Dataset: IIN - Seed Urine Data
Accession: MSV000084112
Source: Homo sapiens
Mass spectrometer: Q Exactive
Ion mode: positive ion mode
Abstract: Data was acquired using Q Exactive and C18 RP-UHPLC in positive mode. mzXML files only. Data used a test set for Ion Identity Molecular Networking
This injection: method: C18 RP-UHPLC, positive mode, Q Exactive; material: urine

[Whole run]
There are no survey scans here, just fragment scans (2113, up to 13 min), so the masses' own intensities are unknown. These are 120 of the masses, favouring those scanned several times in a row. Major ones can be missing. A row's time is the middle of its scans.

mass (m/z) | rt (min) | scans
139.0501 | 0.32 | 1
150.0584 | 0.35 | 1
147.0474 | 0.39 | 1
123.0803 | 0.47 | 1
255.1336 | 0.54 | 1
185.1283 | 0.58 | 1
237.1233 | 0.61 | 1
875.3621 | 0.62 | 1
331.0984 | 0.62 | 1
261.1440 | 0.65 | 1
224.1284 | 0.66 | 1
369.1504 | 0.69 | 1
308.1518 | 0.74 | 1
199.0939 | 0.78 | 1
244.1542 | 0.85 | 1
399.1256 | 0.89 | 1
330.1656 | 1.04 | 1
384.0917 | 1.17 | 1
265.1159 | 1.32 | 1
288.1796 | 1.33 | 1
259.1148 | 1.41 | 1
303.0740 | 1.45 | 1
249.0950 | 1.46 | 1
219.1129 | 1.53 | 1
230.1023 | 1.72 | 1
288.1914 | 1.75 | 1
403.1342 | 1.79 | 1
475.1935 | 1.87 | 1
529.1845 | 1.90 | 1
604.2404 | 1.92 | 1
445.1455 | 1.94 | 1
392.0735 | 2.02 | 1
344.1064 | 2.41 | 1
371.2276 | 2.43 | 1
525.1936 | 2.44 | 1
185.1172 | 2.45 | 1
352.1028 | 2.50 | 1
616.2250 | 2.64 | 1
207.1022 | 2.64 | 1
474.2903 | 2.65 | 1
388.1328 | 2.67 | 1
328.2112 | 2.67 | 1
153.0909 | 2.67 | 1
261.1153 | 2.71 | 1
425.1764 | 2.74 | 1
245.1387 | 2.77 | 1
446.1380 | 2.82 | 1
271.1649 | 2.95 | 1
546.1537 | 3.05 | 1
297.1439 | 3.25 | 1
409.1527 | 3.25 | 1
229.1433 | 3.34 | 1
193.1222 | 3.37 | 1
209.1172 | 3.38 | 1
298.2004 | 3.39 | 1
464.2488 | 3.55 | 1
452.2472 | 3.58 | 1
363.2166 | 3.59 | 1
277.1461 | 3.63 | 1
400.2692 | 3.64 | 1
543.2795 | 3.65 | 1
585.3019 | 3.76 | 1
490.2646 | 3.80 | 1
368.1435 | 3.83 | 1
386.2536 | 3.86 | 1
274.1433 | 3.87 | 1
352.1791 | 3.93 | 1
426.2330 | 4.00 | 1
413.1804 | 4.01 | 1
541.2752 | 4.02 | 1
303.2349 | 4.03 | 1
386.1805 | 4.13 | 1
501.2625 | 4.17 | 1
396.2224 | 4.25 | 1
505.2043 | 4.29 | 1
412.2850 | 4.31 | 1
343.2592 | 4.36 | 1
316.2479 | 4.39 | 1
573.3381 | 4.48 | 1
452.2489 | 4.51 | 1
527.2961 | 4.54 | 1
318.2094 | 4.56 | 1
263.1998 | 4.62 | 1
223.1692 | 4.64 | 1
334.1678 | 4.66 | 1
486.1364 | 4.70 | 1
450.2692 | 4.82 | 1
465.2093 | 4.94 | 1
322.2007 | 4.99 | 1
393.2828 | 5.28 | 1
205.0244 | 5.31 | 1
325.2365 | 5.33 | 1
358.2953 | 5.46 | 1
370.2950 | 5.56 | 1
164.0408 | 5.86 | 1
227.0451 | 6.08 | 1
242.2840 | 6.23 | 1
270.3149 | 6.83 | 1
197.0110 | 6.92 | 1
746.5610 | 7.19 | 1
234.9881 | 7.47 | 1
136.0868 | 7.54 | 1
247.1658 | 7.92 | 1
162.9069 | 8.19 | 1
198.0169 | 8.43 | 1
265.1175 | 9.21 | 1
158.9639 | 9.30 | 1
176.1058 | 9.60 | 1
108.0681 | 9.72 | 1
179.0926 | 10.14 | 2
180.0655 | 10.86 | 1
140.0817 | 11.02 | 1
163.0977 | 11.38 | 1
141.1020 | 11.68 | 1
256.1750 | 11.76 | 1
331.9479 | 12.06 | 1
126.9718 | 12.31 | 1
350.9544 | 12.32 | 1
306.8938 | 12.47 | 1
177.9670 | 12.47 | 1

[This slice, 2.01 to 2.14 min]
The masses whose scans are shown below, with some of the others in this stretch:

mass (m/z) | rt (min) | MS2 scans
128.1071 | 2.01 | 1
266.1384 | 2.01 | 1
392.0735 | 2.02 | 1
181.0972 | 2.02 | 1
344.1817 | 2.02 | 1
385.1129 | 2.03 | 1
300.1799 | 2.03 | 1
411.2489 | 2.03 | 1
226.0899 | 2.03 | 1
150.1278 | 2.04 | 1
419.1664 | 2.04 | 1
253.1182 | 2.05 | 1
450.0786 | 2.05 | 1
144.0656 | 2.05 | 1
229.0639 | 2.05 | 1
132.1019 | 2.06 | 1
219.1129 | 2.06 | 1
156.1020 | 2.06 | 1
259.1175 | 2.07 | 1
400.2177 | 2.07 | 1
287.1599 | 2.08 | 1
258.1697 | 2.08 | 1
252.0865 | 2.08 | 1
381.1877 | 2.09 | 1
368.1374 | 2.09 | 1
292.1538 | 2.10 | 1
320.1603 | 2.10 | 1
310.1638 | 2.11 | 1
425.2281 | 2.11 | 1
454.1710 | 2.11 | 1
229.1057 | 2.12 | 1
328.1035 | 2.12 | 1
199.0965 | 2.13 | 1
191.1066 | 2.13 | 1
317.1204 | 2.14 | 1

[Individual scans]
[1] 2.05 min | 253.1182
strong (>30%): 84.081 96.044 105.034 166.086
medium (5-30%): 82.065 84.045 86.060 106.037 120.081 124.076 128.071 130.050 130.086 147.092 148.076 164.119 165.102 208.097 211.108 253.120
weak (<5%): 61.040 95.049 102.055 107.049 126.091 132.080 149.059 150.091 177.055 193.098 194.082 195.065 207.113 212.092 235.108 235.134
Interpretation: Assigned product ions: 166.086 C9H12NO2+, 105.034 C7H5O+, 96.044 C5H6NO+. C12H17N2O4+; most likely C12H16N2O4 as [M+H]+. No structure assigned. Estimated probability 0.86. Class: Carboxylic acids and derivatives.

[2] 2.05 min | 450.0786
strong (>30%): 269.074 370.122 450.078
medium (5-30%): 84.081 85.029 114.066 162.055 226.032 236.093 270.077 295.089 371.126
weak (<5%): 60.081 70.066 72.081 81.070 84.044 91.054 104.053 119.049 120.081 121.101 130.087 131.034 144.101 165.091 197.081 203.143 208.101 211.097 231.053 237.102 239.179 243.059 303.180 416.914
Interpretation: C19H20N3O6S2+; most likely C19H19N3O6S2 as [M+H]+. No structure assigned. Estimated probability 0.89.

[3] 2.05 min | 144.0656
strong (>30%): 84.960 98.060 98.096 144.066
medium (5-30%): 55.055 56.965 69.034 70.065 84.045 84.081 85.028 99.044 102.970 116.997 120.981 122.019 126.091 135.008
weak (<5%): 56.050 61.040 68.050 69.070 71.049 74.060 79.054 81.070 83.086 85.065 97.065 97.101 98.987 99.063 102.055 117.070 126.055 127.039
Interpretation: Fragments: 99.044 C5H7O2+, 98.060 C5H8NO+, 85.028 C4H5O2+, 84.045 C4H6NO+. Composition C6H10NO3+; not identified further.

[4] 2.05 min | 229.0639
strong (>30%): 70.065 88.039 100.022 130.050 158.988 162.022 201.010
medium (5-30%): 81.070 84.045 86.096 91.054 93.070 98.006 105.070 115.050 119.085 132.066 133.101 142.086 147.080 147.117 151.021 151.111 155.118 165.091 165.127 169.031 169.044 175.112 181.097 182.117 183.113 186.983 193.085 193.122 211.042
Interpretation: C9H13N2O3S+; most likely C9H12N2O3S as [M+H]+. No structure assigned. Estimated probability 0.79.
Possible structures for C9H12N2O3S [M+H]+ (probability):
  O=C(CO)NCCC(=O)Nc1cccs1 (in silico) (0.05)
  NC(CCC(=O)Nc1cccs1)C(=O)O (in silico) (0.04)
  CC(=O)NCC(O)C(=O)Nc1cccs1 (in silico) (0.04)
  other (0.87)

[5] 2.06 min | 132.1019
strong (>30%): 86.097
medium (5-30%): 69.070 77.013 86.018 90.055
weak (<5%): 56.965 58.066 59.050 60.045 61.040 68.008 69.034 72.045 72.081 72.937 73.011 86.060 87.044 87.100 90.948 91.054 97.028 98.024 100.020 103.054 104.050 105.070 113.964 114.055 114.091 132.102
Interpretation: C6H14NO2+; most likely C6H13NO2 as [M+H]+. No structure assigned. A better scan would help confirm this. Estimated probability 0.84.

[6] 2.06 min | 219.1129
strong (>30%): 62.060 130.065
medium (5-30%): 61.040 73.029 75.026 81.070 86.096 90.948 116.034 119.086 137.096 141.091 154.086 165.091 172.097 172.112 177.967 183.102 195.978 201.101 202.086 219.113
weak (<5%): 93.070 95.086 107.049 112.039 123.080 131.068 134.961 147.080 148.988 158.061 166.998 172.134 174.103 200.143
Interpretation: Assigned ions: 202.086 C12H12NO2+, 165.091 C10H13O2+, 137.096 C9H13O+, 130.065 C9H8N+, 73.029 C3H5O2+, 62.060 C2H8NO+. C12H15N2O2+; most likely C12H14N2O2 as [M+H]+. No structure assigned. Estimated probability 0.99.
Possible structures for C12H14N2O2 [M+H]+ (probability):
  NCCOC(=O)Cc1c[nH]c2ccccc12 (in silico) (0.21)
  other (0.79)

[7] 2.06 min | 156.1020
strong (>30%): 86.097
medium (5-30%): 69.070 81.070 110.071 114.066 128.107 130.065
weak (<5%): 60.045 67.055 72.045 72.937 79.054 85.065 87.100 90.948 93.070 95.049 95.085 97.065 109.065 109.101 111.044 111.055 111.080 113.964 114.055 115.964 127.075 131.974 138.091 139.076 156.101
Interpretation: Fragments: 128.107 C7H14NO+, 109.065 C7H9O+, 86.097 C5H12N+, 81.070 C6H9+, 69.070 C5H9+. Composition C8H14NO2+; not identified further. Estimated probability 1.00.
Possible structures (probability):
  N-Acetyl-allo-isoleucine, CCC(C)C(NC(C)=O)C(=O)O as [M+H-H2O]+ (0.12)
  4-butyl-2-methyl-4H-1,3-oxazol-5-one, CCCCC1N=C(C)OC1=O as [M+H]+ (0.07)
  N-acetyl-l-leucine, CC(=O)NC(CC(C)C)C(=O)O as [M+H-H2O]+ (0.06)
  4-[(2S)-butan-2-yl]-2-methyl-4H-1,3-oxazol-5-one, CCC(C)C1N=C(C)OC1=O as [M+H]+ (0.05)
  2-methyl-4-(2-methylpropyl)-4H-1,3-oxazol-5-one, CC1=NC(CC(C)C)C(=O)O1 as [M+H]+ (0.04)
  other (0.66)

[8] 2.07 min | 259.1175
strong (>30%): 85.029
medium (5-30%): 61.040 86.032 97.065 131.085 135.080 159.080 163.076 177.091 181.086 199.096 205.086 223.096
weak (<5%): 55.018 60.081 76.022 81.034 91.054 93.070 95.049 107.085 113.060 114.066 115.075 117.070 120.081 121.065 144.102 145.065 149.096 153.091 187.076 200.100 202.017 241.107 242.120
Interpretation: C12H19O6+; most likely C12H18O6 as [M+H]+. No structure assigned. Estimated probability 0.91.

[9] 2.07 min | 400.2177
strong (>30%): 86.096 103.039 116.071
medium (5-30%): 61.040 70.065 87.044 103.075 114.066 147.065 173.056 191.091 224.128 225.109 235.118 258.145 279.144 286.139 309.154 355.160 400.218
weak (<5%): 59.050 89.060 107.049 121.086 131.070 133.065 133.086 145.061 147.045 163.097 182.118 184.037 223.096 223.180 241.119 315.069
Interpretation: Reads as magnesium adduct ion (MgC18H34NO7+). Estimated probability 0.54.

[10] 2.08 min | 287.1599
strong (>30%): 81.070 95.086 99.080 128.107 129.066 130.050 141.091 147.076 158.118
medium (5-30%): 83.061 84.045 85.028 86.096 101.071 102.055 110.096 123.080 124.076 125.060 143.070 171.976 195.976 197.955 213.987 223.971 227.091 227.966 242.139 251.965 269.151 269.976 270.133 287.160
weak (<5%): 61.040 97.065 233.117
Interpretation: C13H23N2O5+; most likely C13H22N2O5 as [M+H]+. No structure assigned. Estimated probability 0.90.

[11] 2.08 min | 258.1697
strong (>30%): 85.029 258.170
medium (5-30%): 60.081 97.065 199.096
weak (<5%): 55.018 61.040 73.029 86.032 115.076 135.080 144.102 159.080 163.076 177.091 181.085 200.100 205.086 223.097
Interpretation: Fragments: 199.096 C10H15O4+, 97.065 C6H9O+, 85.029 C4H5O2+, 60.081 C3H10N+. Fragments are those of a acylcarnitine. Mass fits CAR 6:1, C13H23NO4, as [M+H]+. Double-bond position and branching are not determined.

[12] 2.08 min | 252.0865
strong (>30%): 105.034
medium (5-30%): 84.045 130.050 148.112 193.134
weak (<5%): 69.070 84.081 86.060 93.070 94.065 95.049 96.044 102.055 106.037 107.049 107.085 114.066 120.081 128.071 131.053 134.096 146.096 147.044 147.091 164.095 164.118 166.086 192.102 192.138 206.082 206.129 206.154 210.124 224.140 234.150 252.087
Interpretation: [M+H]+ of C12H13NO5; a weak lead is 2-(phenylcarbonylamino)pentanedioic acid, O=C(O)CCC(NC(=O)c1ccccc1)C(=O)O or something close to it. Estimated probability 0.52.
Possible structures for C12H13NO5 [M+H]+ (probability):
  2-(phenylcarbonylamino)pentanedioic acid, O=C(O)CCC(NC(=O)c1ccccc1)C(=O)O (0.40)
  other (0.60)

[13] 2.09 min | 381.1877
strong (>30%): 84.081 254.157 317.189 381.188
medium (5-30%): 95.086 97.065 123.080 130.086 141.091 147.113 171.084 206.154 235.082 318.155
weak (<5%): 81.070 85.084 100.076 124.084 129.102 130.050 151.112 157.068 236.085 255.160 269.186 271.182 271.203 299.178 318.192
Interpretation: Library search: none. Formula candidates: C16H33N2O4S2+, score 0.55. If right, neutral C16H32N2O4S2, [M+H]+. Under C16H33N2O4S2+: fragment formulas: 317.189 C15H29N2O3S+, 254.157 C14H24NOS+, 235.082 C10H19O2S2+, 130.086 C6H12NO2+, 123.080 C8H11O+, 84.081 C5H10N+.

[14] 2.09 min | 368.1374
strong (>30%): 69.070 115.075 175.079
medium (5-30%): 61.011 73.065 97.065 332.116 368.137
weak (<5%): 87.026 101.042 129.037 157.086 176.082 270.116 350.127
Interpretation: Best formula C14H25NO8S as [M+H]+; not identified further.

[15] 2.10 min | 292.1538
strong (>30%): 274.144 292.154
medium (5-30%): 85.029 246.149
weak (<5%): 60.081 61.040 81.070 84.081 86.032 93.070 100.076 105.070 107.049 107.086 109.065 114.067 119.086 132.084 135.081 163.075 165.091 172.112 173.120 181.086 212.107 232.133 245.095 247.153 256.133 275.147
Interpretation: C16H22NO4+; most likely C16H21NO4 as [M+H]+. No structure assigned. Estimated probability 0.82.
Possible structures for C16H21NO4 [M+H]+ (probability):
  O=C1CC2CC3C(=O)C4(O)N5CCCC13C4(C2)C(O)CC5 (0.21)
  O=C1C=C2C(O)(CCCN3CCC4=CCC(O)CC423)CO1 (0.04)
  other (0.75)

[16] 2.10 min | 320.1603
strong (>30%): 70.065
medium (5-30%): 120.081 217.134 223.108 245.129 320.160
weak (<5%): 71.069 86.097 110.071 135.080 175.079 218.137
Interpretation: Assigned product ions: 223.108 C11H15N2O3+, 217.134 C13H17N2O+, 120.081 C8H10N+, 70.065 C4H8N+. [M+H]+ of C16H21N3O4; probably Pro-Phe-Gly, O=C(O)CNC(=O)C(Cc1ccccc1)NC(=O)C1CCCN1 or a near isomer. Estimated probability 0.78.

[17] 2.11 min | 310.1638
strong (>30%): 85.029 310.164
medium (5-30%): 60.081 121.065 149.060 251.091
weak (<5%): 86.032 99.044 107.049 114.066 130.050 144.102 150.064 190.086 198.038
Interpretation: Composition C16H24NO5+; not identified further. Estimated probability 0.94.

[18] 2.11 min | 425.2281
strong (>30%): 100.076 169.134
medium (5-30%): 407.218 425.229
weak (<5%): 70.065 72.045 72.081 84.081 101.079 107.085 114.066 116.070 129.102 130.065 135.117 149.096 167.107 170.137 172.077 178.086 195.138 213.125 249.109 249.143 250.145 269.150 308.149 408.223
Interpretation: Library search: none. No formula scored well. Precursor loses H2O to 407.218. Fragments with one fitting formula: 169.134 C9H17N2O+, 100.076 C5H10NO+.

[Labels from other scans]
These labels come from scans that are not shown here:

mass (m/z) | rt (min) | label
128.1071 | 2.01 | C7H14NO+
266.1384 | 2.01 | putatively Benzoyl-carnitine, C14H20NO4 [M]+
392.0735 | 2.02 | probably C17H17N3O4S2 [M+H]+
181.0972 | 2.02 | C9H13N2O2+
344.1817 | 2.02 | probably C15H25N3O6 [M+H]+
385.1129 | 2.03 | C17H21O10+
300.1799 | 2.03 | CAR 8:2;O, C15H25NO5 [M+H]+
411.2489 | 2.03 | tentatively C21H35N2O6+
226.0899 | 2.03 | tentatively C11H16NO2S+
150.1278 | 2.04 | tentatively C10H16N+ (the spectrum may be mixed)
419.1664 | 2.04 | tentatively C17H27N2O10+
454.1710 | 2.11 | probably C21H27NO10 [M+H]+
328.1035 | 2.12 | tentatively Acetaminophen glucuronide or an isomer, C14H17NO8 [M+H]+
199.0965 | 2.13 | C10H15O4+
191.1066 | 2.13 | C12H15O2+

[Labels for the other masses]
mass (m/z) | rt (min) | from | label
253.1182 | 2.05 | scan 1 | probably C12H16N2O4 [M+H]+
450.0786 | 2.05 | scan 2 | probably C19H19N3O6S2 [M+H]+
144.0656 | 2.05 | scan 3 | probably C6H10NO3+
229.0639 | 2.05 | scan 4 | probably C9H12N2O3S [M+H]+
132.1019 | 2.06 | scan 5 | probably C6H13NO2 [M+H]+
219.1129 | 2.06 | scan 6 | probably C12H14N2O2 [M+H]+
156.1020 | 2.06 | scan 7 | C8H14NO2+
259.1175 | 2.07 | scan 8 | probably C12H18O6 [M+H]+
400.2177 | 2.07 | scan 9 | probably a magnesium adduct ion
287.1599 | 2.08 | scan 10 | probably C13H22N2O5 [M+H]+
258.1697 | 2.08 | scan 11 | CAR 6:1, C13H23NO4 [M+H]+
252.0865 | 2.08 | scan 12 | tentatively 2-(phenylcarbonylamino)pentanedioic acid or an isomer, C12H13NO5 [M+H]+
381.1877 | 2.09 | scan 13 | not assigned
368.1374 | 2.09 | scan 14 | probably C14H25NO8S [M+H]+
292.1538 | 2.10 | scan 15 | probably C16H21NO4 [M+H]+
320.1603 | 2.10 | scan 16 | likely Pro-Phe-Gly or an isomer, C16H21N3O4 [M+H]+
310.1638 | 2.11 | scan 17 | C16H24NO5+
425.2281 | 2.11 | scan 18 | not assigned
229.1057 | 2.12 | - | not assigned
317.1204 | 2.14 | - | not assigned